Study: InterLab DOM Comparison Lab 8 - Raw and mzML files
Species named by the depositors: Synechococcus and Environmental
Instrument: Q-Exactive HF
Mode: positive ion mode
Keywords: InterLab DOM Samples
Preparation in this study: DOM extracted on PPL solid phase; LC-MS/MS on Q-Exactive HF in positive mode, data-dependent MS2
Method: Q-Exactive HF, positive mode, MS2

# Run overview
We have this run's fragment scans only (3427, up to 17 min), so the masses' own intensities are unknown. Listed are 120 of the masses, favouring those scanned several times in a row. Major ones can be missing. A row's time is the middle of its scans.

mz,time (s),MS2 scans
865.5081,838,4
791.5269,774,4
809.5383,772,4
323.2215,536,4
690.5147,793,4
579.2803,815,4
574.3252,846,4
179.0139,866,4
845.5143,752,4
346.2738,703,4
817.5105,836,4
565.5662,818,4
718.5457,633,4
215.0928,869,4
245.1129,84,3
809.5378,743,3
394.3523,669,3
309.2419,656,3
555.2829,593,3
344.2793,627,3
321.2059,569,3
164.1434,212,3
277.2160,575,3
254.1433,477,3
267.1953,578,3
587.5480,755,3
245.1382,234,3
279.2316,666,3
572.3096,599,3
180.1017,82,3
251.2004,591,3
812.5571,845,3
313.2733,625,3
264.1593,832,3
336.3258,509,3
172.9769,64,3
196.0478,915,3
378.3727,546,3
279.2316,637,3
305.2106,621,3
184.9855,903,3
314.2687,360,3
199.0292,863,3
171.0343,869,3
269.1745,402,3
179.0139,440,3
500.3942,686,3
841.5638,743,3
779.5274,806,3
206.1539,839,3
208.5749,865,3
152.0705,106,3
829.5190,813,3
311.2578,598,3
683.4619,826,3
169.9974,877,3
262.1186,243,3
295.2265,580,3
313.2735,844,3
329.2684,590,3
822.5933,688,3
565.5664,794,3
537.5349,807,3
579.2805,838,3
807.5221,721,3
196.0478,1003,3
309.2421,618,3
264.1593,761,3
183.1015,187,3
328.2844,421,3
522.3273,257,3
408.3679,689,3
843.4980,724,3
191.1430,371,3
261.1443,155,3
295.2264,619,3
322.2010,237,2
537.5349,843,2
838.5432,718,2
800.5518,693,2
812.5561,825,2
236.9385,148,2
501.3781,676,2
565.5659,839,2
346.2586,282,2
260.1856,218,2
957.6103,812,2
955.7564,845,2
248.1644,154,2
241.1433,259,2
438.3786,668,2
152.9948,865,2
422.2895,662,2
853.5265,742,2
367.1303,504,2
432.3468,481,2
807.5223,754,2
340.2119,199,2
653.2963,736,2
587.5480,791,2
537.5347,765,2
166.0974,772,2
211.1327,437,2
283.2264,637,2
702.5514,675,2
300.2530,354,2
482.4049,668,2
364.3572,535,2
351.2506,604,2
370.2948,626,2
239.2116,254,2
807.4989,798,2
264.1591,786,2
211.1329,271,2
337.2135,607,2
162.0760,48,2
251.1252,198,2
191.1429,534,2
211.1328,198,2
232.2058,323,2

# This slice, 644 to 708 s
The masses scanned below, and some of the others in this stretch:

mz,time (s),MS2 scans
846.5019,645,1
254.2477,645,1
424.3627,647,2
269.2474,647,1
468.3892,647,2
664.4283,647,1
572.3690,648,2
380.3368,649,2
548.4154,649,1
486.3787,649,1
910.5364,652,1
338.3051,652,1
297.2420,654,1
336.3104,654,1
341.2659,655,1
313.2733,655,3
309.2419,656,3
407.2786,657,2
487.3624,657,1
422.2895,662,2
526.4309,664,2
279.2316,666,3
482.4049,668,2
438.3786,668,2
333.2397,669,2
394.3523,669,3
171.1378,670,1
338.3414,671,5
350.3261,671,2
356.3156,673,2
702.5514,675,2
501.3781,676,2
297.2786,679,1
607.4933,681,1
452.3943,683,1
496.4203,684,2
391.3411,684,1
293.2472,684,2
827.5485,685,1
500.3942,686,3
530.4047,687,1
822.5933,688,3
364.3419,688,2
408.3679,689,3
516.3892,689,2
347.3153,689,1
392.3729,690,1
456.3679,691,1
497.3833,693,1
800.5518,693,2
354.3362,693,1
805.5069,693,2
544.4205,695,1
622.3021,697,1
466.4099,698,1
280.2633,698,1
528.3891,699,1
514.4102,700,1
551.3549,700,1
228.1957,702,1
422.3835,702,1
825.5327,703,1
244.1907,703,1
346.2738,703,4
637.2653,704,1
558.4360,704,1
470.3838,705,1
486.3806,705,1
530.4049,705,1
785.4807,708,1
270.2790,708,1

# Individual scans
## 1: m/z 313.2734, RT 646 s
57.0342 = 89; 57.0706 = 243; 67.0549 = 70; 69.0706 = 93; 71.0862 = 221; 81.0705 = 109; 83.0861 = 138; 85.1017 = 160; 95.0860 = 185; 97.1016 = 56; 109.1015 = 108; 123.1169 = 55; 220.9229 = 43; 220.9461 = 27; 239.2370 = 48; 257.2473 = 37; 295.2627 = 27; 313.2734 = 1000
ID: Tentatively the lipid MG 16:0 (C19H38O4, [M+H-H2O]+).
Peak assignments:
- 57.0342: C3H5O+
- 57.0706: C4H9+
- 67.0549: C5H7+
- 69.0706: C5H9+
- 71.0862: C5H11+
- 81.0705: C6H9+
- 83.0861: C6H11+
- 85.1017: C6H13+
- 95.0860: C7H11+
- 97.1016: C7H13+
- 109.1015: C8H13+
- 123.1169: C9H15+
- 239.2370: C16H31O+ (C3H6O2 lost)
- 257.2473: C16H33O2+ (C3H4O lost)
- 295.2627: C19H35O2+ (H2O lost)
- 313.2734: C19H37O3+ precursor

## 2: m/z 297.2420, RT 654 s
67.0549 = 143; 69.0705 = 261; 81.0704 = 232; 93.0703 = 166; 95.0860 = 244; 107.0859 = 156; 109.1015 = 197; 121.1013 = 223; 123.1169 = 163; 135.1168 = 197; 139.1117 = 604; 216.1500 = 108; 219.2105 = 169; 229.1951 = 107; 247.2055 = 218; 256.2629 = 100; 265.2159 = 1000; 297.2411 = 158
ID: Tentatively the lipid FA 17:2;O methyl ester (C18H32O3, [M+H]+).
Peak assignments:
- 67.0549: C5H7+
- 69.0705: C5H9+
- 81.0704: C6H9+
- 93.0703: C7H9+
- 95.0860: C7H11+
- 107.0859: C8H11+
- 109.1015: C8H13+
- 121.1013: C9H13+
- 123.1169: C9H15+
- 135.1168: C10H15+
- 139.1117: C9H15O+
- 219.2105: C16H27+ (C2H6O3 lost)
- 229.1951: C17H25+
- 247.2055: C17H27O+
- 265.2159: C17H29O2+ (CH4O lost)
- 297.2411: C18H33O3+ precursor

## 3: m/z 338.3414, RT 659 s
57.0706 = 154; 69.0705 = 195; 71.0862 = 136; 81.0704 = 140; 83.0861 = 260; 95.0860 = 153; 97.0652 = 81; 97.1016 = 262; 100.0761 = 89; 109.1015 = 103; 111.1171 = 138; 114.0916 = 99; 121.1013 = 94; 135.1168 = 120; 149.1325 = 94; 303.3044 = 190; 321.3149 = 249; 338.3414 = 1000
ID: Ion C22H44NO+, likely [M+H]+ of C22H43NO; structure open. Class: Fatty Acyls.
Peak assignments:
- 57.0706: C4H9+
- 69.0705: C5H9+
- 71.0862: C5H11+
- 81.0704: C6H9+
- 83.0861: C6H11+
- 95.0860: C7H11+
- 97.0652: C6H9O+
- 97.1016: C7H13+
- 100.0761: C5H10NO+
- 109.1015: C8H13+
- 111.1171: C8H15+
- 114.0916: C6H12NO+
- 121.1013: C9H13+
- 135.1168: C10H15+
- 149.1325: C11H17+
- 303.3044: C22H39+ (H2O + NH3 lost)
- 321.3149: C22H41O+ (NH3 lost)
- 338.3414: C22H44NO+ precursor

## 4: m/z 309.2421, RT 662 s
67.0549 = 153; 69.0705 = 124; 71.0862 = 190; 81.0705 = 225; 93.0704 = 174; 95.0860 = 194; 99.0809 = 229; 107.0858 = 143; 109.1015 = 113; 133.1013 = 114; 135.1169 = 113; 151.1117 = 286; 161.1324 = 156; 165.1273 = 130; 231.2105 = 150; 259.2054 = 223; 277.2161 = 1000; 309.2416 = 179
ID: Probably FA 18:3;O methyl ester, C19H32O3, as [M+H]+.
Peak assignments:
- 67.0549: C5H7+
- 69.0705: C5H9+
- 71.0862: C5H11+
- 81.0705: C6H9+
- 93.0704: C7H9+
- 95.0860: C7H11+
- 99.0809: C6H11O+
- 107.0858: C8H11+
- 109.1015: C8H13+
- 133.1013: C10H13+
- 135.1169: C10H15+
- 151.1117: C10H15O+
- 161.1324: C12H17+
- 165.1273: C11H17O+
- 231.2105: C17H27+ (C2H6O3 lost)
- 259.2054: C18H27O+
- 277.2161: C18H29O2+ (CH4O lost)
- 309.2416: C19H33O3+ precursor

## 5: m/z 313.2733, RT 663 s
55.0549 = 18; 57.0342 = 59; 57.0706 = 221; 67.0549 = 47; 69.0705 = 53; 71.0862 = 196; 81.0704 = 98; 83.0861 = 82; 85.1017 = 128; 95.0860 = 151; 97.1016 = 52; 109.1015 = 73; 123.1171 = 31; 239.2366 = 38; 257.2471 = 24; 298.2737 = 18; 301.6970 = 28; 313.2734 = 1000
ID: Tentatively the lipid MG 16:0 (C19H38O4, [M+H-H2O]+).
Peak assignments:
- 55.0549: C4H7+
- 57.0342: C3H5O+
- 57.0706: C4H9+
- 67.0549: C5H7+
- 69.0705: C5H9+
- 71.0862: C5H11+
- 81.0704: C6H9+
- 83.0861: C6H11+
- 85.1017: C6H13+
- 95.0860: C7H11+
- 97.1016: C7H13+
- 109.1015: C8H13+
- 123.1171: C9H15+
- 239.2366: C16H31O+ (C3H6O2 lost)
- 257.2471: C16H33O2+ (C3H4O lost)
- 313.2734: C19H37O3+ precursor

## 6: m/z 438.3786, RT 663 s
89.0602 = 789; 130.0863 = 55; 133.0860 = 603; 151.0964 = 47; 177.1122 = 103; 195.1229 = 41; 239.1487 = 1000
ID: Ion C23H52NO6+, likely [M+NH4]+ of C23H48O6; structure open. Class: Organooxygen compounds.
Peak assignments:
- 151.0964: C6H15O4+
- 195.1229: C8H19O5+
- 239.1487: C10H23O6+
Chance of each structure for C23H48O6 [M+NH4]+:
- 0.20 2-[2-[2-[2-(2-tridecoxyethoxy)ethoxy]ethoxy]ethoxy]ethanol, CCCCCCCCCCCCCOCCOCCOCCOCCOCCO
- 0.11 CCCCCCCCCCCC(C)OCCOCCOCCOCCOCCO (in silico)
- 0.69 other

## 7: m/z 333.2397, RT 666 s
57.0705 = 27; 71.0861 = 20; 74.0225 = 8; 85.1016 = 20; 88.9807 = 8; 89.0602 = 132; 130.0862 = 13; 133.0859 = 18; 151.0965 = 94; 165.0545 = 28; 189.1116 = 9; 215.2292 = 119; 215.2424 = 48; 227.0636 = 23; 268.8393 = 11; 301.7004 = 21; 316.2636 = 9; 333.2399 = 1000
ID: Composition C19H34NaO3+; not identified further. This ion alone may not settle the call.

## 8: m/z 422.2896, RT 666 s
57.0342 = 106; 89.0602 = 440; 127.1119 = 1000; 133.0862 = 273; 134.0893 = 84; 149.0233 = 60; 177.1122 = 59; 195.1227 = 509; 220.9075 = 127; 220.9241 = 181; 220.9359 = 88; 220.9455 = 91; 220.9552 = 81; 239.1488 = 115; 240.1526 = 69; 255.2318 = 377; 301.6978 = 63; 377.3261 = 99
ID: Composition C24H40NO5+; not identified further. A better scan would help confirm this.
Peak assignments:
- 57.0342: C3H5O+
- 127.1119: C8H15O+
- 149.0233: C8H5O3+
- 195.1227: C8H19O5+
- 255.2318: C16H31O2+

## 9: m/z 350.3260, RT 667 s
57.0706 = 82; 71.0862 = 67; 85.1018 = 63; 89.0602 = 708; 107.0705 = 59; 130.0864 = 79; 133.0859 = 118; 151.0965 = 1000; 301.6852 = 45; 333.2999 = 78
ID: Tentatively 2-[2-(2-tridecoxyethoxy)ethoxy]ethanol, CCCCCCCCCCCCCOCCOCCOCCO or a related isomer (C19H40O4, [M+NH4]+). Class: Organooxygen compounds.
Peak assignments:
- 57.0706: C4H9+
- 71.0862: C5H11+
- 85.1018: C6H13+
- 107.0705: C4H11O3+
- 151.0965: C6H15O4+
- 333.2999: C19H41O4+ (NH3 lost)

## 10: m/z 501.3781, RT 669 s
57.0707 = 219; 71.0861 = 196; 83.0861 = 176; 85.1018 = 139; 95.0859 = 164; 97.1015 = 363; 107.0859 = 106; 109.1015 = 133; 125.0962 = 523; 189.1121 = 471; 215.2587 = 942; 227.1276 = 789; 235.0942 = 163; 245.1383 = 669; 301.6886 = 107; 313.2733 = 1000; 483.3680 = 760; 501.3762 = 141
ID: Ion formula probably C28H53O7+.
Peak assignments:
- 57.0707: C4H9+
- 71.0861: C5H11+
- 83.0861: C6H11+
- 85.1018: C6H13+
- 95.0859: C7H11+
- 97.1015: C7H13+
- 107.0859: C8H11+
- 109.1015: C8H13+
- 125.0962: C8H13O+
- 189.1121: C9H17O4+
- 227.1276: C12H19O4+
- 245.1383: C12H21O5+
- 313.2733: C19H37O3+
- 483.3680: C28H51O6+ (H2O lost)
- 501.3762: C28H53O7+ precursor

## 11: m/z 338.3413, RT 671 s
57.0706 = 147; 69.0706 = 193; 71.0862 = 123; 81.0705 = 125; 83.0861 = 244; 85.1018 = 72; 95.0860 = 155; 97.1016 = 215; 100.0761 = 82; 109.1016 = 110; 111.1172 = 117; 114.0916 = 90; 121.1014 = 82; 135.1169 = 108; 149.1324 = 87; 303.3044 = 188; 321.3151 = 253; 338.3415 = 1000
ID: Ion C22H44NO+, likely [M+H]+ of C22H43NO; structure open. Class: Fatty Acyls.
Peak assignments:
- 57.0706: C4H9+
- 69.0706: C5H9+
- 71.0862: C5H11+
- 81.0705: C6H9+
- 83.0861: C6H11+
- 85.1018: C6H13+
- 95.0860: C7H11+
- 97.1016: C7H13+
- 100.0761: C5H10NO+
- 109.1016: C8H13+
- 111.1172: C8H15+
- 114.0916: C6H12NO+
- 121.1014: C9H13+
- 135.1169: C10H15+
- 149.1324: C11H17+
- 303.3044: C22H39+ (H2O + NH3 lost)
- 321.3151: C22H41O+ (NH3 lost)
- 338.3415: C22H44NO+ precursor

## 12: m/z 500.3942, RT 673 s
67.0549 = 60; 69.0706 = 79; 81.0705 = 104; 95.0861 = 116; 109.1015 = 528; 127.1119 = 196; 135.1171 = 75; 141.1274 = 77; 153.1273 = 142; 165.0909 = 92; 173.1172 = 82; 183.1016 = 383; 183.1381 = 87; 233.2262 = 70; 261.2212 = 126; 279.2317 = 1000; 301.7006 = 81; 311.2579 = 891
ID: Ion C28H54NO6+, likely [M+NH4]+ of C28H50O6; structure open.
Peak assignments:
- 67.0549: C5H7+
- 69.0706: C5H9+
- 81.0705: C6H9+
- 95.0861: C7H11+
- 109.1015: C8H13+
- 127.1119: C8H15O+
- 135.1171: C10H15+
- 141.1274: C9H17O+
- 153.1273: C10H17O+
- 165.0909: C10H13O2+
- 173.1172: C9H17O3+
- 183.1016: C10H15O3+
- 183.1381: C11H19O2+
- 233.2262: C17H29+
- 261.2212: C18H29O+
- 279.2317: C18H31O2+
- 311.2579: C19H35O3+

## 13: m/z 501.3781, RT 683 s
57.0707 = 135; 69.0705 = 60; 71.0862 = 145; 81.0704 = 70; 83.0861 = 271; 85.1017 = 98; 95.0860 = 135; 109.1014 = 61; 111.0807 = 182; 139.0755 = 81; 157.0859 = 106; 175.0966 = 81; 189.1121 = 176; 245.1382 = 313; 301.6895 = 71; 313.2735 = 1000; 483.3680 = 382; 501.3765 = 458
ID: Ion C28H53O7+, likely [M+H]+ of C28H52O7; structure open. Class: Glycerolipids.
Peak assignments:
- 57.0707: C4H9+
- 69.0705: C5H9+
- 71.0862: C5H11+
- 81.0704: C6H9+
- 83.0861: C6H11+
- 85.1017: C6H13+
- 95.0860: C7H11+
- 109.1014: C8H13+
- 111.0807: C7H11O+
- 139.0755: C8H11O2+
- 157.0859: C8H13O3+
- 175.0966: C8H15O4+
- 189.1121: C9H17O4+
- 245.1382: C12H21O5+
- 313.2735: C19H37O3+
- 483.3680: C28H51O6+ (H2O lost)
- 501.3765: C28H53O7+ precursor

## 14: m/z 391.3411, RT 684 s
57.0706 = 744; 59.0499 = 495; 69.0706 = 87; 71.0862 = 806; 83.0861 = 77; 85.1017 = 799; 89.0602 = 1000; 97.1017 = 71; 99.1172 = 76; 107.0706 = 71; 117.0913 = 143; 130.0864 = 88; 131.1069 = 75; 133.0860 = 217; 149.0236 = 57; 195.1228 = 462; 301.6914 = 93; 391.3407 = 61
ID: Ion C22H47O5+, likely [M+H]+ of C22H46O5; structure open. Class: Organooxygen compounds.
Peak assignments:
- 57.0706: C4H9+
- 59.0499: C3H7O+
- 69.0706: C5H9+
- 71.0862: C5H11+
- 83.0861: C6H11+
- 85.1017: C6H13+
- 97.1017: C7H13+
- 99.1172: C7H15+
- 107.0706: C4H11O3+
- 117.0913: C6H13O2+
- 131.1069: C7H15O2+
- 195.1228: C8H19O5+
- 391.3407: C22H47O5+ precursor
Chance of each structure for C22H46O5 [M+H]+:
- 0.15 2-[2-[2-(2-tetradecoxyethoxy)ethoxy]ethoxy]ethanol, CCCCCCCCCCCCCCOCCOCCOCCOCCO
- 0.03 CCCCCCCCCCCCCOCC(C)OCCOCCOCCO (in silico)
- 0.82 other

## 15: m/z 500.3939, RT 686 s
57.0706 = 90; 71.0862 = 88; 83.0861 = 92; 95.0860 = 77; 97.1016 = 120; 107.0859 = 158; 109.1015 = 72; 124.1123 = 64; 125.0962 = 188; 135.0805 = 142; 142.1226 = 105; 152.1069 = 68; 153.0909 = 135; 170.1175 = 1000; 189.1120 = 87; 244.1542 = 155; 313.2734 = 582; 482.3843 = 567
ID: Ion C28H54NO6+, likely [M+H]+ of C28H53NO6; structure open. Class: Glycerolipids.
Peak assignments:
- 57.0706: C4H9+
- 71.0862: C5H11+
- 83.0861: C6H11+
- 95.0860: C7H11+
- 97.1016: C7H13+
- 107.0859: C8H11+
- 109.1015: C8H13+
- 124.1123: C8H14N+
- 125.0962: C8H13O+
- 135.0805: C9H11O+
- 142.1226: C8H16NO+
- 152.1069: C9H14NO+
- 153.0909: C9H13O2+
- 170.1175: C9H16NO2+
- 189.1120: C9H17O4+
- 244.1542: C12H22NO4+
- 313.2734: C19H37O3+
- 482.3843: C28H52NO5+ (H2O lost)

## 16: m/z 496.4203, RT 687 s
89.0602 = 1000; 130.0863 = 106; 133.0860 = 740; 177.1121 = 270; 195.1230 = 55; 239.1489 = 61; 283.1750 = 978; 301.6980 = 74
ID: Ion C26H58NO7+, likely [M+NH4]+ of C26H54O7; structure open. Class: Organooxygen compounds.
Peak assignments:
- 195.1230: C8H19O5+
- 239.1489: C10H23O6+
- 283.1750: C12H27O7+

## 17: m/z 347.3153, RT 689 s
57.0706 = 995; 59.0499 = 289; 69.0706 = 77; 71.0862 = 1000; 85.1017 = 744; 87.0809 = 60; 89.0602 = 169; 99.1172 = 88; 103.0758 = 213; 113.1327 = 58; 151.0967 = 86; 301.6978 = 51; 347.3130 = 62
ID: Ion C20H43O4+, likely [M+H]+ of C20H42O4; structure open. Class: Organooxygen compounds.
Peak assignments:
- 57.0706: C4H9+
- 59.0499: C3H7O+
- 69.0706: C5H9+
- 71.0862: C5H11+
- 85.1017: C6H13+
- 87.0809: C5H11O+
- 99.1172: C7H15+
- 103.0758: C5H11O2+
- 113.1327: C8H17+
- 151.0967: C6H15O4+
- 347.3130: C20H43O4+ precursor

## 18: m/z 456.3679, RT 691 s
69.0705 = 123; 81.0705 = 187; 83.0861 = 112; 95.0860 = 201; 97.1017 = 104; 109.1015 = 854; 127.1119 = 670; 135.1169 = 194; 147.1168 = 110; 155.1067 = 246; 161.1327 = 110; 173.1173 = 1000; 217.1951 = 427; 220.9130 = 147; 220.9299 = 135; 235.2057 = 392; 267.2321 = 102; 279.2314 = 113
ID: Ion C26H50NO5+, likely [M+NH4]+ of C26H46O5; structure open.
Peak assignments:
- 69.0705: C5H9+
- 81.0705: C6H9+
- 83.0861: C6H11+
- 95.0860: C7H11+
- 97.1017: C7H13+
- 109.1015: C8H13+
- 127.1119: C8H15O+
- 135.1169: C10H15+
- 147.1168: C11H15+
- 155.1067: C9H15O2+
- 161.1327: C12H17+
- 173.1173: C9H17O3+
- 217.1951: C16H25+
- 235.2057: C16H27O+
- 267.2321: C17H31O2+
- 279.2314: C18H31O2+

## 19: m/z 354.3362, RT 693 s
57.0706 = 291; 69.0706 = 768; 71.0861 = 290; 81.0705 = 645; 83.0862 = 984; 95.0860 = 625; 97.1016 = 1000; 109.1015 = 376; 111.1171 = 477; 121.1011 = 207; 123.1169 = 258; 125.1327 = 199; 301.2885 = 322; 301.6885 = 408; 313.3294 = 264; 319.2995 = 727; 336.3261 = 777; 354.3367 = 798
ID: Composition C22H44NO2+; not identified further.
Peak assignments:
- 57.0706: C4H9+
- 69.0706: C5H9+
- 71.0861: C5H11+
- 81.0705: C6H9+
- 83.0862: C6H11+
- 95.0860: C7H11+
- 97.1016: C7H13+
- 109.1015: C8H13+
- 111.1171: C8H15+
- 121.1011: C9H13+
- 123.1169: C9H15+
- 125.1327: C9H17+
- 319.2995: C22H39O+ (H2O + NH3 lost)
- 336.3261: C22H42NO+ (H2O lost)
- 354.3367: C22H44NO2+ precursor

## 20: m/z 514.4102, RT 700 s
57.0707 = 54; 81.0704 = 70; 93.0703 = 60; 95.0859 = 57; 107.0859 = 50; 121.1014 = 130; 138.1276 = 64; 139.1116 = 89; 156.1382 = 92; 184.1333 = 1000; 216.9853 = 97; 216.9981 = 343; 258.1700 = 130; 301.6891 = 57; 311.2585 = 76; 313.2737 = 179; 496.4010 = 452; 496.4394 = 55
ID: Composition C29H56NO6+; not identified further. Class: Glycerolipids.
Peak assignments:
- 57.0707: C4H9+
- 81.0704: C6H9+
- 93.0703: C7H9+
- 95.0859: C7H11+
- 107.0859: C8H11+
- 121.1014: C9H13+
- 138.1276: C9H16N+
- 139.1116: C9H15O+
- 156.1382: C9H18NO+
- 184.1333: C10H18NO2+
- 258.1700: C13H24NO4+
- 311.2585: C19H35O3+
- 313.2737: C19H37O3+
- 496.4010: C29H54NO5+ (H2O lost)

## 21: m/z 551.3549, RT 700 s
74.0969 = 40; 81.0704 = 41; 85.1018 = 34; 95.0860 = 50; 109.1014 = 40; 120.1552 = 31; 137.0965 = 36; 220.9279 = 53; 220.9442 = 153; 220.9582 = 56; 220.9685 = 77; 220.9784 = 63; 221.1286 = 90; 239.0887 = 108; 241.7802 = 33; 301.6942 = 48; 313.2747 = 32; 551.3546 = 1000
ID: Composition C29H52NaO8+; not identified further. This ion alone may not settle the call.

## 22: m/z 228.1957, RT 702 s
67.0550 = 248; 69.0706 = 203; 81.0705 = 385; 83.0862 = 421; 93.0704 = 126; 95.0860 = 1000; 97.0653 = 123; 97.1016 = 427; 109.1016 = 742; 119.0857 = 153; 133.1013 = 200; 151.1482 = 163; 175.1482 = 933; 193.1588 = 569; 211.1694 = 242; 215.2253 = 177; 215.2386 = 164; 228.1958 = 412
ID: Composition C13H26NO2+; not identified further. Class: Fatty Acyls.
Peak assignments:
- 67.0550: C5H7+
- 69.0706: C5H9+
- 81.0705: C6H9+
- 83.0862: C6H11+
- 93.0704: C7H9+
- 95.0860: C7H11+
- 97.0653: C6H9O+
- 97.1016: C7H13+
- 109.1016: C8H13+
- 119.0857: C9H11+
- 133.1013: C10H13+
- 151.1482: C11H19+ (C2H7NO2 lost)
- 175.1482: C13H19+ (2 H2O + NH3 lost)
- 193.1588: C13H21O+ (H2O + NH3 lost)
- 211.1694: C13H23O2+ (NH3 lost)
- 228.1958: C13H26NO2+ precursor

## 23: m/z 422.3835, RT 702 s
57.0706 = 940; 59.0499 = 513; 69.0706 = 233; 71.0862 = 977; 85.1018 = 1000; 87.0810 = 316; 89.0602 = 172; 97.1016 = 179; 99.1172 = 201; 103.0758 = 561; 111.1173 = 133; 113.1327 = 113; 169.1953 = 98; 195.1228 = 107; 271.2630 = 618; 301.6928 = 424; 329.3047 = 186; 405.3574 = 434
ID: Ion C23H52NO5+, likely [M+NH4]+ of C23H48O5; structure open. Class: Organooxygen compounds.
Peak assignments:
- 57.0706: C4H9+
- 59.0499: C3H7O+
- 69.0706: C5H9+
- 71.0862: C5H11+
- 85.1018: C6H13+
- 87.0810: C5H11O+
- 97.1016: C7H13+
- 99.1172: C7H15+
- 103.0758: C5H11O2+
- 111.1173: C8H15+
- 113.1327: C8H17+
- 169.1953: C12H25+
- 195.1228: C8H19O5+
- 329.3047: C20H41O3+
- 405.3574: C23H49O5+ (NH3 lost)

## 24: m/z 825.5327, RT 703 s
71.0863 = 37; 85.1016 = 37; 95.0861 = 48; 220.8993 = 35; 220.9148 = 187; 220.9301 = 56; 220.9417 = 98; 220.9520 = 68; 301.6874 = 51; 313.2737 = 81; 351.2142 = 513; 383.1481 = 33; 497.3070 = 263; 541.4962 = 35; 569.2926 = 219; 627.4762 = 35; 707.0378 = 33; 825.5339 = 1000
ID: By mass alone: 95.0861 C7H11+, 85.1016 C6H13+.

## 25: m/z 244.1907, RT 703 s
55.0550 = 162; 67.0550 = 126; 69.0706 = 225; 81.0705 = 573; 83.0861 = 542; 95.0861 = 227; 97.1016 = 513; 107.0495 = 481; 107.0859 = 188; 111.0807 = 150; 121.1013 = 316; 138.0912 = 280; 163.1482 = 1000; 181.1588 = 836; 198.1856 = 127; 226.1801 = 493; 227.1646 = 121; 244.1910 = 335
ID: Ion C13H26NO3+, likely [M+H]+ of C13H25NO3; structure open. Class: Fatty Acyls.
Peak assignments:
- 55.0550: C4H7+
- 67.0550: C5H7+
- 69.0706: C5H9+
- 81.0705: C6H9+
- 83.0861: C6H11+
- 95.0861: C7H11+
- 97.1016: C7H13+
- 107.0495: C7H7O+
- 107.0859: C8H11+
- 111.0807: C7H11O+
- 121.1013: C9H13+
- 163.1482: C12H19+
- 181.1588: C12H21O+ (CH5NO2 lost)
- 198.1856: C12H24NO+ (CH2O2 lost)
- 226.1801: C13H24NO2+ (H2O lost)
- 227.1646: C13H23O3+ (NH3 lost)
- 244.1910: C13H26NO3+ precursor
Chance of each structure for C13H25NO3 [M+H]+:
- 0.13 13-amino-13-oxotridecanoic acid, NC(=O)CCCCCCCCCCCC(=O)O (in silico)
- 0.87 other

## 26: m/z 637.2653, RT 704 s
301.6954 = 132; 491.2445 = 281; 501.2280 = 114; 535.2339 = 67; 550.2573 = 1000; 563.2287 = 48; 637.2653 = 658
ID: Ranked ion formulas (unconfirmed): C35H41O11+, score 0.15.

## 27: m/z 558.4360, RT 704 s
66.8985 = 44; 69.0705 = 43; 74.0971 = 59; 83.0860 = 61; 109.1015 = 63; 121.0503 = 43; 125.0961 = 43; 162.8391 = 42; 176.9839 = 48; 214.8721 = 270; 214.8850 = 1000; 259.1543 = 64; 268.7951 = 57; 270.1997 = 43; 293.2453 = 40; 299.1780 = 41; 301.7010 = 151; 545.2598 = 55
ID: By mass alone: 109.1015 C8H13+, 83.0860 C6H11+.

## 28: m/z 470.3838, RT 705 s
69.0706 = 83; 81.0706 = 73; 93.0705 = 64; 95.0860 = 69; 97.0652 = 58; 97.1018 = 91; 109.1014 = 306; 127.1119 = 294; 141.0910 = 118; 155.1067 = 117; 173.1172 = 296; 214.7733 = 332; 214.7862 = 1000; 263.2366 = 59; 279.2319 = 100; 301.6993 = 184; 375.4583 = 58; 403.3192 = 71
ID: By mass alone: 173.1172 C9H17O3+, 155.1067 C9H15O2+, 141.0910 C8H13O2+, 127.1119 C8H15O+, 109.1014 C8H13+, 97.1018 C7H13+, 97.0652 C6H9O+, 95.0860 C7H11+.

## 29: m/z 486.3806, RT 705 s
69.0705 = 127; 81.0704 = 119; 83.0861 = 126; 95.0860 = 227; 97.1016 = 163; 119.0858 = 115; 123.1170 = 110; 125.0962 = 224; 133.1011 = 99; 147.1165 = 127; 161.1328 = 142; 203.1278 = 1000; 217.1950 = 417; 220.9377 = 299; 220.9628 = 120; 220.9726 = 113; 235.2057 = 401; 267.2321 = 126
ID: Ion C27H52NO6+, likely [M+NH4]+ of C27H48O6; structure open.
Peak assignments:
- 69.0705: C5H9+
- 81.0704: C6H9+
- 83.0861: C6H11+
- 95.0860: C7H11+
- 97.1016: C7H13+
- 119.0858: C9H11+
- 123.1170: C9H15+
- 125.0962: C8H13O+
- 133.1011: C10H13+
- 147.1165: C11H15+
- 161.1328: C12H17+
- 203.1278: C10H19O4+
- 217.1950: C16H25+
- 235.2057: C16H27O+
- 267.2321: C17H31O2+

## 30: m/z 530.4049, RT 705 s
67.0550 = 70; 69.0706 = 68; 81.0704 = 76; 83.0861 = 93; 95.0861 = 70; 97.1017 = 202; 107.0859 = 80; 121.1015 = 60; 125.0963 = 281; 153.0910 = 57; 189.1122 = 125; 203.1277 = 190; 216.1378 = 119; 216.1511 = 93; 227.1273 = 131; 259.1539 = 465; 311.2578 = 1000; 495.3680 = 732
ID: Ion C29H56NO7+, likely [M+NH4]+ of C29H52O7; structure open. Class: Glycerolipids.
Peak assignments:
- 67.0550: C5H7+
- 69.0706: C5H9+
- 81.0704: C6H9+
- 83.0861: C6H11+
- 95.0861: C7H11+
- 97.1017: C7H13+
- 107.0859: C8H11+
- 121.1015: C9H13+
- 125.0963: C8H13O+
- 153.0910: C9H13O2+
- 189.1122: C9H17O4+
- 203.1277: C10H19O4+
- 216.1378: C14H18NO+
- 227.1273: C12H19O4+
- 259.1539: C13H23O5+
- 311.2578: C19H35O3+
- 495.3680: C29H51O6+ (H2O + NH3 lost)

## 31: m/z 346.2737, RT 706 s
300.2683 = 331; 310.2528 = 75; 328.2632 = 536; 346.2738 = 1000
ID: Composition C22H36NO2+; not identified further.
Peak assignments:
- 300.2683: C21H34N+ (CH2O2 lost)
- 310.2528: C22H32N+ (2 H2O lost)
- 328.2632: C22H34NO+ (H2O lost)
- 346.2738: C22H36NO2+ precursor

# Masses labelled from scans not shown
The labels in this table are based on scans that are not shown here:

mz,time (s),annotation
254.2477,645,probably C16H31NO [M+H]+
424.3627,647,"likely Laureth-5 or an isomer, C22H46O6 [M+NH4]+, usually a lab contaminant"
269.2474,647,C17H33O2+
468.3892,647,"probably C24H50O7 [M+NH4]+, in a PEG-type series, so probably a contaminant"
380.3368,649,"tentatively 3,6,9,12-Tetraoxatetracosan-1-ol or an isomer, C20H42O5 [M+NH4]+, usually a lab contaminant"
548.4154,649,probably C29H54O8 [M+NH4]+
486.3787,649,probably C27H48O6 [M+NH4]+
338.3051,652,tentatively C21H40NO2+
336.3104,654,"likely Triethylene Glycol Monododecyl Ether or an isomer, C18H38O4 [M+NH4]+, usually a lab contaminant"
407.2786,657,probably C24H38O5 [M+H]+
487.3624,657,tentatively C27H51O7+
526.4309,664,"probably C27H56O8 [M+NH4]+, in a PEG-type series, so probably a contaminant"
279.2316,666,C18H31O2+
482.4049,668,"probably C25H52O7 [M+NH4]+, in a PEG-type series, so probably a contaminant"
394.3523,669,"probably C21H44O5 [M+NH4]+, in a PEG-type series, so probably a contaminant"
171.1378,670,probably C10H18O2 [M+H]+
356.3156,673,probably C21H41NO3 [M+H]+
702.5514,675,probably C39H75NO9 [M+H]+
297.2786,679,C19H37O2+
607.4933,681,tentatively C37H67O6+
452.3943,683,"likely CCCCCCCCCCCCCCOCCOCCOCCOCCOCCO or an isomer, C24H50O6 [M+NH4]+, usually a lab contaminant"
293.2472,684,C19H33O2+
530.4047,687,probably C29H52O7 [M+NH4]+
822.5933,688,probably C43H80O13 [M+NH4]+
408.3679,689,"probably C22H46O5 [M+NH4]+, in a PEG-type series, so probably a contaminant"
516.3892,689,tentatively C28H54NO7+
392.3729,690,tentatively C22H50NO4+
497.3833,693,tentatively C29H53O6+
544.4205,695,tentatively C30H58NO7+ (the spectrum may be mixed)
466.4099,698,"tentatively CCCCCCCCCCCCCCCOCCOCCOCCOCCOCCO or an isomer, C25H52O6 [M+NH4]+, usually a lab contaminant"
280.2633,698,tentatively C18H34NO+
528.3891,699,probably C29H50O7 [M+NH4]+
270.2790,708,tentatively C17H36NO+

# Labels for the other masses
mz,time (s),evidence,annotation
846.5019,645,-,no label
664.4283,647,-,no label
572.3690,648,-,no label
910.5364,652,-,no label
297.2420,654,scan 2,"tentatively FA 17:2;O methyl ester, C18H32O3 [M+H]+"
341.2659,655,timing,"probably [M+Na]+ of the molecule that gives 336.3104 (likely Triethylene Glycol Monododecyl Ether or an isomer), usually a lab contaminant"
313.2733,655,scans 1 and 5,"tentatively MG 16:0, C19H38O4 [M+H-H2O]+"
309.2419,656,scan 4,"likely FA 18:3;O methyl ester, C19H32O3 [M+H]+"
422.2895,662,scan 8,probably C24H40NO5+
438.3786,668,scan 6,"probably C23H48O6 [M+NH4]+, in a PEG-type series, so probably a contaminant"
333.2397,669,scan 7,probably C19H34NaO3+
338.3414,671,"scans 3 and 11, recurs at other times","probably C22H43NO [M+H]+ (perhaps background, or a peak's tail)"
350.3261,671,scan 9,"tentatively 2-[2-(2-tridecoxyethoxy)ethoxy]ethanol or an isomer, C19H40O4 [M+NH4]+, usually a lab contaminant"
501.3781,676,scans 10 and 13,probably C28H52O7 [M+H]+
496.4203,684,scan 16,"probably C26H54O7 [M+NH4]+, in a PEG-type series, so probably a contaminant"
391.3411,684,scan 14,probably C22H46O5 [M+H]+
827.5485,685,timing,probably [M+Na]+ of the molecule that gives 822.5933 (C43H80O13)
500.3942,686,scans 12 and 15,probably C28H50O6 [M+NH4]+
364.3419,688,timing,probably [M+NH4]+ of the molecule that gives 347.3153 (C20H42O4)
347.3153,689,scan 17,probably C20H42O4 [M+H]+
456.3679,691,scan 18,probably C26H46O5 [M+NH4]+
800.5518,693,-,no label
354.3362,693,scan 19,C22H44NO2+
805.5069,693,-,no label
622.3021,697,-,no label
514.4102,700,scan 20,C29H56NO6+
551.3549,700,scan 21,probably C29H52NaO8+
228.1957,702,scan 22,C13H26NO2+
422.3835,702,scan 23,probably C23H48O5 [M+NH4]+
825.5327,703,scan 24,no label
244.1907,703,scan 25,probably C13H25NO3 [M+H]+
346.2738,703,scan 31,C22H36NO2+
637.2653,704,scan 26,no label
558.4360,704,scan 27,no label
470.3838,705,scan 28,no label
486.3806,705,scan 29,probably C27H48O6 [M+NH4]+
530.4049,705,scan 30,probably C29H52O7 [M+NH4]+
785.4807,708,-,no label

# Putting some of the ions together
- At 654 s, 2 masses probably come from one molecule, likely Triethylene Glycol Monododecyl Ether or an isomer (C18H38O4), usually a lab contaminant: 336.3104 [M+NH4]+ and 341.2659 [M+Na]+.
- At 688 s, 2 masses probably come from one molecule, C43H80O13: 822.5933 [M+NH4]+ and 827.5485 [M+Na]+.
- At 689 s, 2 masses probably come from one molecule, C20H42O4: 347.3153 [M+H]+ and 364.3419 [M+NH4]+.